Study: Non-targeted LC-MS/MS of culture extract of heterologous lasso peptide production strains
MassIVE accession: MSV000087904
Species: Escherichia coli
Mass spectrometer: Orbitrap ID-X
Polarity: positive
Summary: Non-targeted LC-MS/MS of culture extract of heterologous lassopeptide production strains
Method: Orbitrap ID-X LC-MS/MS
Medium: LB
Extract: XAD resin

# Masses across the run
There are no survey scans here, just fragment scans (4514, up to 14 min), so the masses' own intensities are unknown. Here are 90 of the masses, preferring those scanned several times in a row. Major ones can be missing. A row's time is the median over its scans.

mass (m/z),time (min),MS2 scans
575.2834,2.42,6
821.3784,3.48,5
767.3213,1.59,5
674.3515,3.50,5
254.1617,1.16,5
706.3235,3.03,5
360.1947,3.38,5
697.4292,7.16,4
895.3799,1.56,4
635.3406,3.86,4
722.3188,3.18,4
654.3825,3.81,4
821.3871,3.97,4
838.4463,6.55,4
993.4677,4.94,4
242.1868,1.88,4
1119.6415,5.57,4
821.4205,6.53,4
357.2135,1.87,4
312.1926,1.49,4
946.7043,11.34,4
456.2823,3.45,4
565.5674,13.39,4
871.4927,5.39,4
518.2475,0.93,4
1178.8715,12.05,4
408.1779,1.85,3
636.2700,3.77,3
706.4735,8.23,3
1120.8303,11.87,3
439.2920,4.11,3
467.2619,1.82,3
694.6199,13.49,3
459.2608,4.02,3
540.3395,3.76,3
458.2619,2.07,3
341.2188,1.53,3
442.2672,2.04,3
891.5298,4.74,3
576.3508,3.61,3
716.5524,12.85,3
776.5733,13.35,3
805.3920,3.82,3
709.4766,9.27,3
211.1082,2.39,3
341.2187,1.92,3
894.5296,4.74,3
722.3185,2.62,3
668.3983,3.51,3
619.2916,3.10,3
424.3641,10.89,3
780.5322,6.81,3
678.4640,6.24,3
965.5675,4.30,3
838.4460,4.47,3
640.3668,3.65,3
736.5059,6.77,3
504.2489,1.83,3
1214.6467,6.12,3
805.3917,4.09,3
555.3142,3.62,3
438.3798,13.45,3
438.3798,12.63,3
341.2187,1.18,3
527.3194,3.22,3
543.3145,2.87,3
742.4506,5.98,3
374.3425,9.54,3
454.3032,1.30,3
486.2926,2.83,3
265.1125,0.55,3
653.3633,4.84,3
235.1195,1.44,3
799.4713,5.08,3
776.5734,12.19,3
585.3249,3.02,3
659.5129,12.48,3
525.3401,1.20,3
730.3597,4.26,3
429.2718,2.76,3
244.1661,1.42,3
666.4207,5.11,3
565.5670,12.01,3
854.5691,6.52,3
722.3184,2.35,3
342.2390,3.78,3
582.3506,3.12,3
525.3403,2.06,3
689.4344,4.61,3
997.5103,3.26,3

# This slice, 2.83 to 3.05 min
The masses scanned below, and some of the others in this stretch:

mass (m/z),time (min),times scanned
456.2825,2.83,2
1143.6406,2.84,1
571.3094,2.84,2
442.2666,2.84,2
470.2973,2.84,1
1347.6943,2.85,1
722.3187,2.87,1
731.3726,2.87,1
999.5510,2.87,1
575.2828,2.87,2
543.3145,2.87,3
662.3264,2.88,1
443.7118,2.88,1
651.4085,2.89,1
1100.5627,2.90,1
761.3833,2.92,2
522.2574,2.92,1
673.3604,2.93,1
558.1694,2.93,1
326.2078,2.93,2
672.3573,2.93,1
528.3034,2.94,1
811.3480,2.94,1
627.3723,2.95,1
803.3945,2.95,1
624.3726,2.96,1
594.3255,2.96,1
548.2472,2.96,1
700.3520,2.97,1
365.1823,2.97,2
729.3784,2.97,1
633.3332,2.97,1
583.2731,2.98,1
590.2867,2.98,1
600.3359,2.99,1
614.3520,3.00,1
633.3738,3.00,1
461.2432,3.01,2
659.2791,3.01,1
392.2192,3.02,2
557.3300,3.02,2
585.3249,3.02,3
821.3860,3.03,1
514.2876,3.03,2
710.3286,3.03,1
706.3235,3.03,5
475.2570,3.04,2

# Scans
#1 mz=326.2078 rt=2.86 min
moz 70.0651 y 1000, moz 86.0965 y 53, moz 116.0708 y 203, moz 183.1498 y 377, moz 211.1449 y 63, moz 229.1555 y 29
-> Ion formula C16H28N3O4+; adduct and structure open. Confidence 1.00.
Peak assignments:
- 70.0651 C4H8N+
- 86.0965 C5H12N+
- 116.0708 C5H10NO2+
- 183.1498 C10H19N2O+
- 211.1449 C11H19N2O2+

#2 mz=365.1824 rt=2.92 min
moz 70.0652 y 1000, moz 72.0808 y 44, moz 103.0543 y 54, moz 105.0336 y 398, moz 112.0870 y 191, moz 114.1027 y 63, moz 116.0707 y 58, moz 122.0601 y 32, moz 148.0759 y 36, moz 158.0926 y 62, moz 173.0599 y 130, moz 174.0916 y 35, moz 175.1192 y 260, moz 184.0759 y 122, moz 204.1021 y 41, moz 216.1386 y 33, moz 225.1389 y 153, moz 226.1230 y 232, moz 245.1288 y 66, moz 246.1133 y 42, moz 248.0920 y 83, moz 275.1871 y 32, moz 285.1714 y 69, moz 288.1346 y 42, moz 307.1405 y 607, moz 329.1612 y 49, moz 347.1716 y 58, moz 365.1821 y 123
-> Best ion formula, uncertain: C17H25N4O5+. Confidence 0.72.
Peak assignments:
- 70.0652 C4H8N+
- 72.0808 C4H10N+
- 103.0543 C8H7+
- 105.0336 C7H5O+
- 112.0870 C5H10N3+
- 114.1027 C5H12N3+
- 116.0707 C5H10NO2+
- 158.0926 C6H12N3O2+
- 173.0599 C11H9O2+
- 175.1192 C6H15N4O2+
- 184.0759 C12H10NO+
- 204.1021 C12H14NO2+
- 225.1389 C15H17N2+
- 226.1230 C15H16NO+
- 245.1288 C14H17N2O2+
- 246.1133 C14H16NO3+
- 248.0920 C13H14NO4+
- 285.1714 C16H21N4O+ (CH4O4 lost)
- 288.1346 C15H18N3O3+ (C2H7NO2 lost)
- 307.1405 C14H19N4O4+ (C3H6O lost)
- 329.1612 C17H21N4O3+ (2 H2O lost)
- 347.1716 C17H23N4O4+ (H2O lost)
- 365.1821 C17H25N4O5+ precursor

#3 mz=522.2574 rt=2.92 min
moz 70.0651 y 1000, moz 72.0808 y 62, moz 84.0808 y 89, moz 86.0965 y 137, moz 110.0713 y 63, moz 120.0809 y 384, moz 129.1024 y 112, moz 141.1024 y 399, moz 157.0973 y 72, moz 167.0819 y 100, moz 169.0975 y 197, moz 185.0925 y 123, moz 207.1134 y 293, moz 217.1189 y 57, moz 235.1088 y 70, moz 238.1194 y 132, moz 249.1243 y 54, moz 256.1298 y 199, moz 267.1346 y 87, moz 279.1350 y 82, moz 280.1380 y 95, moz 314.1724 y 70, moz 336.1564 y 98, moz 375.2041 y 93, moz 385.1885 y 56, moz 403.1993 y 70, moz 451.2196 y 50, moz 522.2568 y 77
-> Likely formula C24H35N5O8 ([M+H]+, ion C24H36N5O8+). Confidence 1.00. Class: Polypeptides.
Peak assignments:
- 70.0651 C4H8N+
- 72.0808 C4H10N+
- 84.0808 C5H10N+
- 86.0965 C5H12N+
- 110.0713 C5H8N3+
- 120.0809 C8H10N+
- 129.1024 C6H13N2O+
- 141.1024 C7H13N2O+
- 157.0973 C7H13N2O2+
- 167.0819 C8H11N2O2+
- 169.0975 C8H13N2O2+
- 185.0925 C8H13N2O3+
- 207.1134 C11H15N2O2+
- 217.1189 C9H17N2O4+
- 235.1088 C12H15N2O3+
- 238.1194 C11H16N3O3+
- 249.1243 C13H17N2O3+
- 256.1298 C11H18N3O4+
- 267.1346 C13H19N2O4+
- 279.1350 C14H19N2O4+
- 336.1564 C16H22N3O5+
- 375.2041 C19H27N4O4+
- 451.2196 C21H31N4O7+ (C3H5NO lost)
- 522.2568 C24H36N5O8+ precursor

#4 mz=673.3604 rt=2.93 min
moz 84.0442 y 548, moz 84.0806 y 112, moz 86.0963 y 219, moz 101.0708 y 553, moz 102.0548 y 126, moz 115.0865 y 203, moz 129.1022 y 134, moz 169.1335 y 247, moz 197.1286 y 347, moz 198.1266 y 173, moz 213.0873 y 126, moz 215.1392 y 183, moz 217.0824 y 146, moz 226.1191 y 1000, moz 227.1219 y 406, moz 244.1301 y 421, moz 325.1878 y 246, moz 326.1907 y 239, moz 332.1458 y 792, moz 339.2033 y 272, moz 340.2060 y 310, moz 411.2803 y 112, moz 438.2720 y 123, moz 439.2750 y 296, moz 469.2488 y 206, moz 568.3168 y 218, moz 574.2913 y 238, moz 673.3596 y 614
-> Best ion formula, uncertain: C29H50N7O11+. The selected precursor is its M+1 isotope peak. Confidence 0.66.

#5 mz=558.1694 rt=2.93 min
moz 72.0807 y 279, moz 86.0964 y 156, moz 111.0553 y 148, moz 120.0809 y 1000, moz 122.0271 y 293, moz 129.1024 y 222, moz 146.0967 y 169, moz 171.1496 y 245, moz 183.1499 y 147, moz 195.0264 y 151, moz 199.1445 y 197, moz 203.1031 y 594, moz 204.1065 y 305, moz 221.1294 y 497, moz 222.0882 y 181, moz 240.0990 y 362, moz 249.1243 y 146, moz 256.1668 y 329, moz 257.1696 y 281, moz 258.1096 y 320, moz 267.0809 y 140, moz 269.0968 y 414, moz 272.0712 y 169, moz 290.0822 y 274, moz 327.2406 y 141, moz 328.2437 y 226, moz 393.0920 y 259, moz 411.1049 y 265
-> Likely formula C22H31N5O8S2 ([M+H]+, ion C22H32N5O8S2+). Confidence 0.72.
Peak assignments:
- 72.0807 C4H10N+
- 86.0964 C5H12N+
- 111.0553 C5H7N2O+
- 120.0809 C8H10N+
- 122.0271 C3H8NO2S+
- 129.1024 C6H13N2O+
- 146.0967 C10H12N+
- 171.1496 C9H19N2O+
- 183.1499 C10H19N2O+
- 199.1445 C10H19N2O2+
- 203.1031 C8H15N2O4+
- 221.1294 C12H17N2O2+
- 222.0882 C10H12N3O3+
- 240.0990 C10H14N3O4+
- 249.1243 C13H17N2O3+
- 257.1696 C13H25N2OS+
- 411.1049 C18H23N2O5S2+
Chance of each structure for C22H31N5O8S2 [M+H]+:
- CC(O)C1NC(=O)C(CO)NC(=O)C(N)CSSCC(C(=O)O)NC(=O)C(Cc2ccccc2)NC1=O (in silico): 0.10
- other: 0.90

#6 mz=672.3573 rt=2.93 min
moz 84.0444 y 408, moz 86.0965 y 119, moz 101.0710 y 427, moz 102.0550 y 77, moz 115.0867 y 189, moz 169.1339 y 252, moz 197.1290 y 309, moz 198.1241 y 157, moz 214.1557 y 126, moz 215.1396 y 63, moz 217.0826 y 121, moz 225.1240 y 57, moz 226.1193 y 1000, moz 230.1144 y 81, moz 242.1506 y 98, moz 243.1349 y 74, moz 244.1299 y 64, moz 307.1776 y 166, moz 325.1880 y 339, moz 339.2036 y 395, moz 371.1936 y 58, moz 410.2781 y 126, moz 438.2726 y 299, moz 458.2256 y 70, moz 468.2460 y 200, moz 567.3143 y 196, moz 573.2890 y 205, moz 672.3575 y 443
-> Best ion formula, uncertain: C29H50N7O11+. Confidence 0.56.
Peak assignments:
- 84.0444 C4H6NO+
- 86.0965 C5H12N+
- 101.0710 C4H9N2O+
- 102.0550 C4H8NO2+
- 115.0867 C5H11N2O+
- 169.1339 C9H17N2O+
- 197.1290 C10H17N2O2+
- 198.1241 C9H16N3O2+
- 214.1557 C10H20N3O2+
- 215.1396 C10H19N2O3+
- 225.1240 C11H17N2O3+
- 226.1193 C10H16N3O3+
- 242.1506 C11H20N3O3+
- 307.1776 C15H23N4O3+
- 325.1880 C15H25N4O4+
- 339.2036 C16H27N4O4+
- 371.1936 C16H27N4O6+
- 438.2726 C21H36N5O5+
- 458.2256 C19H32N5O8+
- 567.3143 C26H43N6O8+
- 573.2890 C24H41N6O10+ (C5H9NO lost)
- 672.3575 C29H50N7O11+ precursor

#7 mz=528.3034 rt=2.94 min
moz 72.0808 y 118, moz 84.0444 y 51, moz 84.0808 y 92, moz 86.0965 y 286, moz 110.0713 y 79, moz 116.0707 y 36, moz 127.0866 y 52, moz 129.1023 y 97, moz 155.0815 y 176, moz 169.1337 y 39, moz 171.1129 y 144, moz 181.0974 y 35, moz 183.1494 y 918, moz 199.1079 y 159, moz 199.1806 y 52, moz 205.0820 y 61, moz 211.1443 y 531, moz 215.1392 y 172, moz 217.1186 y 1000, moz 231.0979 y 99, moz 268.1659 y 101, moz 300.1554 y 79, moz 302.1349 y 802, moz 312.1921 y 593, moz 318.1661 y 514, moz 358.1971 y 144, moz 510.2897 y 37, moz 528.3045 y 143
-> Likely formula C24H41N5O8 ([M+H]+, ion C24H42N5O8+). Confidence 0.96.
Peak assignments:
- 72.0808 C4H10N+
- 84.0444 C4H6NO+
- 84.0808 C5H10N+
- 86.0965 C5H12N+
- 110.0713 C5H8N3+
- 127.0866 C6H11N2O+
- 129.1023 C6H13N2O+
- 155.0815 C7H11N2O2+
- 171.1129 C8H15N2O2+
- 183.1494 C10H19N2O+
- 199.1079 C9H15N2O3+
- 199.1806 C11H23N2O+
- 205.0820 C7H13N2O5+
- 211.1443 C11H19N2O2+
- 215.1392 C10H19N2O3+
- 217.1186 C9H17N2O4+
- 231.0979 C9H15N2O5+
- 268.1659 C13H22N3O3+
- 300.1554 C13H22N3O5+
- 302.1349 C12H20N3O6+
- 312.1921 C15H26N3O4+
- 318.1661 C13H24N3O6+
- 358.1971 C16H28N3O6+
- 528.3045 C24H42N5O8+ precursor
Chance of each structure for C24H41N5O8 [M+H]+:
- CC(C)CC(NC(=O)C1CCCN1)C(=O)NC(C(=O)N1CCCC1C(=O)NC(C(=O)O)C(C)O)C(C)O (in silico): 0.13
- CCC(C)C(NC(=O)C1CCCN1)C(=O)NC(C(=O)N1CCCC1C(=O)NC(C(=O)O)C(C)O)C(C)O (in silico): 0.05
- other: 0.82

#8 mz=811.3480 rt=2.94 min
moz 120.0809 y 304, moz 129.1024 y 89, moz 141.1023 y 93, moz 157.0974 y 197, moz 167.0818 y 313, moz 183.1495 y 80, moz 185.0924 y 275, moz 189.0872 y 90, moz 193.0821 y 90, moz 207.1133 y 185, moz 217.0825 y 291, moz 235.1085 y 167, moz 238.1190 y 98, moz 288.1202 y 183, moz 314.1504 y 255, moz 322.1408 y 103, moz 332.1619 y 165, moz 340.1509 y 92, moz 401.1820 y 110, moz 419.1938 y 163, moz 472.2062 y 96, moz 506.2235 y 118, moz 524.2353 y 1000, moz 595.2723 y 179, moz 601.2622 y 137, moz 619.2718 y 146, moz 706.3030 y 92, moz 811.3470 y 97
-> Low-mass fragments fit 167.0818 C8H11N2O2+, 157.0974 C7H13N2O2+, 141.1023 C7H13N2O+, 129.1024 C6H13N2O+, 120.0809 C8H10N+. Possible markers: 120.0809 (phenylalanine immonium).

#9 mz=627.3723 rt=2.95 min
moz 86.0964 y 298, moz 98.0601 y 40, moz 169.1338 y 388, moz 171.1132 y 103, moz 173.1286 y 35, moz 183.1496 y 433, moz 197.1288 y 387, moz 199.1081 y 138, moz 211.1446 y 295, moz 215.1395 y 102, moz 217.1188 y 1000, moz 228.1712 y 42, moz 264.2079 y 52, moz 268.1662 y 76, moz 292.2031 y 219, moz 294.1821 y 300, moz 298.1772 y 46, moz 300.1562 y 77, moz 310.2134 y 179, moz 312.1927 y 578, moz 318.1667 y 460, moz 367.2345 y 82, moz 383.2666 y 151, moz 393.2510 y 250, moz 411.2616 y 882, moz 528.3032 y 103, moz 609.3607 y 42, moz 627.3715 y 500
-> Tentatively CCC(C)C(NC(=O)C1CCCN1C(=O)C(N)C(C)C)C(=O)NC(C(=O)N1CCCC1C(=O)NC(C(=O)O)C(C)O)C(C)O or a related isomer (C29H50N6O9, [M+H]+). Confidence 0.52. Class: Polypeptides.
Peak assignments:
- 86.0964 C5H12N+
- 169.1338 C9H17N2O+
- 171.1132 C8H15N2O2+
- 183.1496 C10H19N2O+
- 197.1288 C10H17N2O2+
- 199.1081 C9H15N2O3+
- 211.1446 C11H19N2O2+
- 215.1395 C10H19N2O3+
- 228.1712 C11H22N3O2+
- 264.2079 C15H26N3O+
- 268.1662 C13H22N3O3+
- 292.2031 C16H26N3O2+
- 294.1821 C15H24N3O3+
- 298.1772 C14H24N3O4+
- 300.1562 C13H22N3O5+
- 310.2134 C16H28N3O3+
- 312.1927 C15H26N3O4+
- 318.1667 C13H24N3O6+
- 383.2666 C19H35N4O4+
- 393.2510 C20H33N4O4+
- 411.2616 C20H35N4O5+
- 528.3032 C24H42N5O8+ (C5H9NO lost)
- 609.3607 C29H49N6O8+ (H2O lost)
- 627.3715 C29H51N6O9+ precursor
Chance of each structure for C29H50N6O9 [M+H]+:
- CCC(C)C(NC(=O)C1CCCN1C(=O)C(N)C(C)C)C(=O)NC(C(=O)N1CCCC1C(=O)NC(C(=O)O)C(C)O)C(C)O: 0.26
- CC(C)CC(NC(=O)C1CCCN1C(=O)C(N)C(C)C)C(=O)NC(C(=O)N1CCCC1C(=O)NC(C(=O)O)C(C)O)C(C)O (in silico): 0.06
- other: 0.68

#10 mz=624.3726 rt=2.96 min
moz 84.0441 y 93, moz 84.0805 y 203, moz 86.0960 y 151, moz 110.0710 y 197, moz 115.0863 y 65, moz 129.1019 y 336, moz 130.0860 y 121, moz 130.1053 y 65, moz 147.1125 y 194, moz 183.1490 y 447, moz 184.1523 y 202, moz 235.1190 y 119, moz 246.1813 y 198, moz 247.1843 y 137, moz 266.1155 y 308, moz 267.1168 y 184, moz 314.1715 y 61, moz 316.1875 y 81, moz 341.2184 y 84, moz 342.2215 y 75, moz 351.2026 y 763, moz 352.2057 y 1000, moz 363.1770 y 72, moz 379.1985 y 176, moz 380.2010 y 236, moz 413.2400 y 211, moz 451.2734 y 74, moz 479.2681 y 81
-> Likely formula C29H49N7O8 ([M+H]+, ion C29H50N7O8+). A better scan would help confirm this. Confidence 0.80.
Peak assignments:
- 84.0441 C4H6NO+
- 84.0805 C5H10N+
- 86.0960 C5H12N+
- 110.0710 C5H8N3+
- 115.0863 C5H11N2O+
- 129.1019 C6H13N2O+
- 130.0860 C6H12NO2+
- 147.1125 C6H15N2O2+
- 183.1490 C10H19N2O+
- 235.1190 C11H15N4O2+
- 246.1813 C11H24N3O3+
- 266.1155 C13H12N7+
- 267.1168 C21H15+
- 342.2215 C25H28N+
- 379.1985 C18H27N4O5+
- 413.2400 C19H33N4O6+

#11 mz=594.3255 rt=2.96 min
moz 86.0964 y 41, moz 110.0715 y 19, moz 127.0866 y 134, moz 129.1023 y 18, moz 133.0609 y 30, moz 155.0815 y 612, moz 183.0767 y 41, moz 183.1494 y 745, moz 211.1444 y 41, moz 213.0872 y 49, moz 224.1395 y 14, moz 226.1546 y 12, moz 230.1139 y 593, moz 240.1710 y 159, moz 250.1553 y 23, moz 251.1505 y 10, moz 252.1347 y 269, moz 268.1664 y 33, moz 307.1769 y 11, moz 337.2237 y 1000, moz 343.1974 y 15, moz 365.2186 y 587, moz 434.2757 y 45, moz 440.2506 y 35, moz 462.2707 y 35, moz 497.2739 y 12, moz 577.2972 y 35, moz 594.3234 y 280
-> Tentatively CCC(C)C(NC(=O)C1CCCN1C(=O)CNC(=O)C1CCCN1)C(=O)N1CCCC1C(=O)NC(CC(N)=O)C(=O)O or a related isomer (C27H43N7O8, [M+H]+). Confidence 0.52.
Peak assignments:
- 86.0964 C5H12N+
- 127.0866 C6H11N2O+
- 155.0815 C7H11N2O2+
- 183.0767 C8H11N2O3+
- 183.1494 C10H19N2O+
- 211.1444 C11H19N2O2+
- 213.0872 C9H13N2O4+
- 230.1139 C9H16N3O4+
- 240.1710 C12H22N3O2+
- 252.1347 C12H18N3O3+
- 594.3234 C27H44N7O8+ precursor
Chance of each structure for C27H43N7O8 [M+H]+:
- CCC(C)C(NC(=O)C1CCCN1C(=O)CNC(=O)C1CCCN1)C(=O)N1CCCC1C(=O)NC(CC(N)=O)C(=O)O: 0.40
- CC(C)CC(NC(=O)C1CCCN1C(=O)CNC(=O)C1CCCN1)C(=O)N1CCCC1C(=O)NC(CC(N)=O)C(=O)O (in silico): 0.04
- other: 0.56

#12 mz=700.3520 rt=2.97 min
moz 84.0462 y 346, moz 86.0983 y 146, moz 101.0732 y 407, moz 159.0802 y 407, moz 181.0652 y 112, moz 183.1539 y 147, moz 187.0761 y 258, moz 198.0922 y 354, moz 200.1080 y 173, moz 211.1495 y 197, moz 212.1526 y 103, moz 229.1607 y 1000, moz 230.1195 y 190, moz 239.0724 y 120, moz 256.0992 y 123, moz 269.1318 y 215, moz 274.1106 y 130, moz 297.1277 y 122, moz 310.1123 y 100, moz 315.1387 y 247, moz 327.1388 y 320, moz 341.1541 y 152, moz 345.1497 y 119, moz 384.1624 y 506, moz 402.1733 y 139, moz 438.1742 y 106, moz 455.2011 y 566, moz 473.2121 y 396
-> Best ion formula, uncertain: C30H50N7O12+. A better scan would help confirm this. Confidence 0.72.
Peak assignments:
- 159.0802 C11H11O+
- 181.0652 C13H9O+
- 187.0761 C12H11O2+
- 198.0922 C13H12NO+
- 200.1080 C13H14NO+
- 269.1318 C21H17+
- 297.1277 C22H17O+
- 341.1541 C24H21O2+
Chance of each structure for C30H49N7O12 [M+H]+:
- CCC(C)C(NC(=O)C(CCC(=O)O)NC(=O)C(N)CCC(=O)O)C(=O)NC(C(=O)N1CCCC1C(=O)NC(CC(N)=O)C(=O)O)C(C)C: 0.24
- CC(NC(=O)CN)C(=O)NC(CCC(=O)O)C(=O)NC(CCC(=O)O)C(=O)N1CCCC1C(=O)NC(C(=O)NC(C(=O)O)C(C)C)C(C)C: 0.03
- other: 0.73

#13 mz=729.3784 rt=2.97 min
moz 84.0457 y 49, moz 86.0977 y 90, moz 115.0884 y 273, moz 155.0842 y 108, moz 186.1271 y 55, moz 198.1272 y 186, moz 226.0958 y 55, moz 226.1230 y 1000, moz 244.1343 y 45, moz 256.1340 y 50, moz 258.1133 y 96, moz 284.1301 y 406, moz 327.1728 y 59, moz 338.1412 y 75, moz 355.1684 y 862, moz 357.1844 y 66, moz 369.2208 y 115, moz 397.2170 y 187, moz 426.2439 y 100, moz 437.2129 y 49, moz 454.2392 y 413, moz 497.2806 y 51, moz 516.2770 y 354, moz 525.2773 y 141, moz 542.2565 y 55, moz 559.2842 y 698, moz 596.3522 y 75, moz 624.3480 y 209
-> Best ion formula, uncertain: C31H53N8O12+. Another ion of the same compound would help confirm this. Confidence 0.52.
Peak assignments:
- 186.1271 C13H16N+
- 198.1272 C14H16N+
- 226.1230 C15H16NO+
- 244.1343 C15H18NO2+
- 256.1340 C16H18NO2+
- 258.1133 C15H16NO3+
- 284.1301 C20H16N2+•
- 327.1728 C8H23N8O6+
- 542.2565 C22H36N7O9+

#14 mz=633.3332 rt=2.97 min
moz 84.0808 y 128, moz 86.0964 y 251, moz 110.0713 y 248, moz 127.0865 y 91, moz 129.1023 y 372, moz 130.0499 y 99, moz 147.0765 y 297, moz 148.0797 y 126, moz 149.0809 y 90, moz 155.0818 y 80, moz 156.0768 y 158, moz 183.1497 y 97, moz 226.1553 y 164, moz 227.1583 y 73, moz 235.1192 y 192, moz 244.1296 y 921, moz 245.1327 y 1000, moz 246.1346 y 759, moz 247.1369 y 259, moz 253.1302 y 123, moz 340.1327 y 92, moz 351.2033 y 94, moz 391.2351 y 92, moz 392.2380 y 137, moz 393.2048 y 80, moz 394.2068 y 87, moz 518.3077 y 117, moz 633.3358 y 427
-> Low-mass fragments fit 156.0768 C6H10N3O2+, 155.0818 C7H11N2O2+, 147.0765 C5H11N2O3+, 130.0499 C5H8NO3+, 129.1023 C6H13N2O+, 127.0865 C6H11N2O+, 110.0713 C5H8N3+, 86.0964 C5H12N+, 84.0808 C5H10N+. Possible markers: 110.0713 (histidine immonium), 86.0964 (leucine or isoleucine immonium).

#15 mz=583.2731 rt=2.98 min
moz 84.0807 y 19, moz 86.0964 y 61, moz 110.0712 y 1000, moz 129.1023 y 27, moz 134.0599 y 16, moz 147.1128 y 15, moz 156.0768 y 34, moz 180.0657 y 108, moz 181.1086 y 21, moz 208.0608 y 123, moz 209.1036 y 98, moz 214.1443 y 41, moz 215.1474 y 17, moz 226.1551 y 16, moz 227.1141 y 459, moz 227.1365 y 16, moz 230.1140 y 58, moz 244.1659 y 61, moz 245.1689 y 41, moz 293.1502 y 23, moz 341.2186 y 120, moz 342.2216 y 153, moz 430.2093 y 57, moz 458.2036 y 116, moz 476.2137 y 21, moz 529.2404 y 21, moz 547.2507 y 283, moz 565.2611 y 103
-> Ranked ion formulas (unconfirmed): C25H39N6O10+ 0.26. Neutral losses: H2O to 565.2611, 2 H2O to 547.2507. Low-mass fragments fit 110.0712 C5H8N3+, 86.0964 C5H12N+. Possible markers: 110.0712 (histidine immonium).

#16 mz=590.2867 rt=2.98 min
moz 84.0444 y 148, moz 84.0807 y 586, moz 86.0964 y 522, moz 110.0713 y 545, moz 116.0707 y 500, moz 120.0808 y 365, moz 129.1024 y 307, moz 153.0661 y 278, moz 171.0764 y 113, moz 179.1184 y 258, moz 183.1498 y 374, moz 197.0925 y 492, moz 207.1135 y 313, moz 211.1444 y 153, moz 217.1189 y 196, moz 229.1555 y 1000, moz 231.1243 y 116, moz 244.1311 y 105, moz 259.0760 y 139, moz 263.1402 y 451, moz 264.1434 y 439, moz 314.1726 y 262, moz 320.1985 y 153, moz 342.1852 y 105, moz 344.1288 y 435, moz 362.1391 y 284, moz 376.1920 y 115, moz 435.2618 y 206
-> Ranked ion formulas (unconfirmed): C33H40N3O7+ 0.09. Low-mass fragments fit 171.0764 C7H11N2O3+, 153.0661 C7H9N2O2+, 129.1024 C6H13N2O+, 120.0808 C8H10N+, 116.0707 C5H10NO2+, 110.0713 C5H8N3+, 86.0964 C5H12N+, 84.0807 C5H10N+, 84.0444 C4H6NO+. Possible markers: 120.0808 (phenylalanine immonium), 110.0713 (histidine immonium), 86.0964 (leucine or isoleucine immonium).

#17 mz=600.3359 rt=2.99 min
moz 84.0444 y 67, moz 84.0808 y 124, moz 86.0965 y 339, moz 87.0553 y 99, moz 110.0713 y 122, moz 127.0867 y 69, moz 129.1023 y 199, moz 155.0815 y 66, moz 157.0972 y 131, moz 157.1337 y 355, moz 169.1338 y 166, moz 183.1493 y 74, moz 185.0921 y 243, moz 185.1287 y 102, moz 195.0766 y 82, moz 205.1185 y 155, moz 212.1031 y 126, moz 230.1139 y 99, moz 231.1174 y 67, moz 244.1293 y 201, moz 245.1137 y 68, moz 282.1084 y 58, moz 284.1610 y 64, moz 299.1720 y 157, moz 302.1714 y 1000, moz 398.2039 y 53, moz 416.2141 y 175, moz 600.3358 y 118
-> Likely formula C26H45N7O9 ([M+H]+, ion C26H46N7O9+). A better scan would help confirm this. Confidence 0.73.
Peak assignments:
- 84.0444 C4H6NO+
- 84.0808 C5H10N+
- 86.0965 C5H12N+
- 87.0553 C3H7N2O+
- 110.0713 C5H8N3+
- 127.0867 C6H11N2O+
- 129.1023 C6H13N2O+
- 155.0815 C7H11N2O2+
- 157.0972 C7H13N2O2+
- 157.1337 C8H17N2O+
- 169.1338 C9H17N2O+
- 183.1493 C10H19N2O+
- 185.0921 C8H13N2O3+
- 185.1287 C9H17N2O2+
- 195.0766 C9H11N2O3+
- 205.1185 C8H17N2O4+
- 212.1031 C9H14N3O3+
- 230.1139 C9H16N3O4+
- 231.1174 C18H15+
- 244.1293 C10H18N3O4+
- 282.1084 C12H16N3O5+
- 299.1720 C13H23N4O4+
- 398.2039 C17H28N5O6+
- 416.2141 C17H30N5O7+
- 600.3358 C26H46N7O9+ precursor

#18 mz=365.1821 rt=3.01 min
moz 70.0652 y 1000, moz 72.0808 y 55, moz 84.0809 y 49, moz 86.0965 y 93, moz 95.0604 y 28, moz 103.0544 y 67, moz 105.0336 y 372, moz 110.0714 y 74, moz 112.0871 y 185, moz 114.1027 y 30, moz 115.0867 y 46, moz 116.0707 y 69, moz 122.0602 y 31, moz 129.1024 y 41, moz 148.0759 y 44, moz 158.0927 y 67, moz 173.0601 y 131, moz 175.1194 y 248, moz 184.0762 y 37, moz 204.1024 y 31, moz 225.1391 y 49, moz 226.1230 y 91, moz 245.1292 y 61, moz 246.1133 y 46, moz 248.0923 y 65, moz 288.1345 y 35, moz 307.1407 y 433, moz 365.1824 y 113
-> Best ion formula, uncertain: C17H25N4O5+. Confidence 0.72.
Peak assignments:
- 70.0652 C4H8N+
- 72.0808 C4H10N+
- 84.0809 C5H10N+
- 86.0965 C5H12N+
- 103.0544 C8H7+
- 105.0336 C7H5O+
- 110.0714 C5H8N3+
- 112.0871 C5H10N3+
- 115.0867 C5H11N2O+
- 116.0707 C5H10NO2+
- 129.1024 C6H13N2O+
- 148.0759 C9H10NO+
- 158.0927 C6H12N3O2+
- 173.0601 C11H9O2+
- 175.1194 C6H15N4O2+
- 225.1391 C15H17N2+
- 226.1230 C15H16NO+
- 245.1292 C14H17N2O2+
- 246.1133 C14H16NO3+
- 248.0923 C13H14NO4+
- 307.1407 C14H19N4O4+ (C3H6O lost)
- 365.1824 C17H25N4O5+ precursor

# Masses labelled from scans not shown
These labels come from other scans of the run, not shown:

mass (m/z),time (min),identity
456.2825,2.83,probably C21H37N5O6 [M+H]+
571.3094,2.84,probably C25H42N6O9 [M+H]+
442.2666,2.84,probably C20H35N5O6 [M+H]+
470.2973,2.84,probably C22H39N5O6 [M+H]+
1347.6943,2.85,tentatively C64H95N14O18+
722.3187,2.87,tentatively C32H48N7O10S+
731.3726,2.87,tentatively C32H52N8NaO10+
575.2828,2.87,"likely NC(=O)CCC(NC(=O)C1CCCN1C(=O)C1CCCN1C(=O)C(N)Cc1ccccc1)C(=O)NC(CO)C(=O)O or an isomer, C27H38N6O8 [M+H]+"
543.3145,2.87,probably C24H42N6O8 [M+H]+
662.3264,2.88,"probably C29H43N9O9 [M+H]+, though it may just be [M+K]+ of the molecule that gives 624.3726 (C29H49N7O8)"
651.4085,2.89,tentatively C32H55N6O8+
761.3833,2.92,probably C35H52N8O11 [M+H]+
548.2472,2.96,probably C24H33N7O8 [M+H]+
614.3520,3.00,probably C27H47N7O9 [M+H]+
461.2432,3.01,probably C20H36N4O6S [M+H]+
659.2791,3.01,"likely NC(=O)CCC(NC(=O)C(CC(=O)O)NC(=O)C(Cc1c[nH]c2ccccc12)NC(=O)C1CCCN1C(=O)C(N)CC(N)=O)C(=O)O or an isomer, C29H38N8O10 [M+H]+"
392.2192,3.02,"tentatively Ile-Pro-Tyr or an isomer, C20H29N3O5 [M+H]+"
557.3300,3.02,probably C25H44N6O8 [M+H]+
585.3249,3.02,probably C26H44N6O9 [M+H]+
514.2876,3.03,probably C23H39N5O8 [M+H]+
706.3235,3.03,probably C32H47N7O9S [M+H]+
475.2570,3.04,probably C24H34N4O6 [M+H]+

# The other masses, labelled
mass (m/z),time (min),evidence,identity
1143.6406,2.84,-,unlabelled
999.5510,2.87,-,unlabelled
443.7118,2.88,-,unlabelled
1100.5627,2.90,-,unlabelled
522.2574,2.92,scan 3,probably C24H35N5O8 [M+H]+
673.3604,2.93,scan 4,perhaps an isotope peak of C29H50N7O11+
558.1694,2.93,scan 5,probably C22H31N5O8S2 [M+H]+
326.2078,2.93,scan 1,C16H28N3O4+
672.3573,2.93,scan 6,tentatively C29H50N7O11+
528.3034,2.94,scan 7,probably C24H41N5O8 [M+H]+
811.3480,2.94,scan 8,unlabelled
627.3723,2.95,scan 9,"tentatively CCC(C)C(NC(=O)C1CCCN1C(=O)C(N)C(C)C)C(=O)NC(C(=O)N1CCCC1C(=O)NC(C(=O)O)C(C)O)C(C)O or an isomer, C29H50N6O9 [M+H]+"
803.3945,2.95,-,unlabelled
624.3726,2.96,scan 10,probably C29H49N7O8 [M+H]+
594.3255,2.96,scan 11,"tentatively CCC(C)C(NC(=O)C1CCCN1C(=O)CNC(=O)C1CCCN1)C(=O)N1CCCC1C(=O)NC(CC(N)=O)C(=O)O or an isomer, C27H43N7O8 [M+H]+"
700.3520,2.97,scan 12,tentatively C30H50N7O12+
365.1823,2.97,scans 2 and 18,tentatively C17H25N4O5+
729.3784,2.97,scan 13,tentatively C31H53N8O12+
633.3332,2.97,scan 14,unlabelled
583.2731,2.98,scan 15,unlabelled
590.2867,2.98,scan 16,unlabelled
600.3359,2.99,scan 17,probably C26H45N7O9 [M+H]+
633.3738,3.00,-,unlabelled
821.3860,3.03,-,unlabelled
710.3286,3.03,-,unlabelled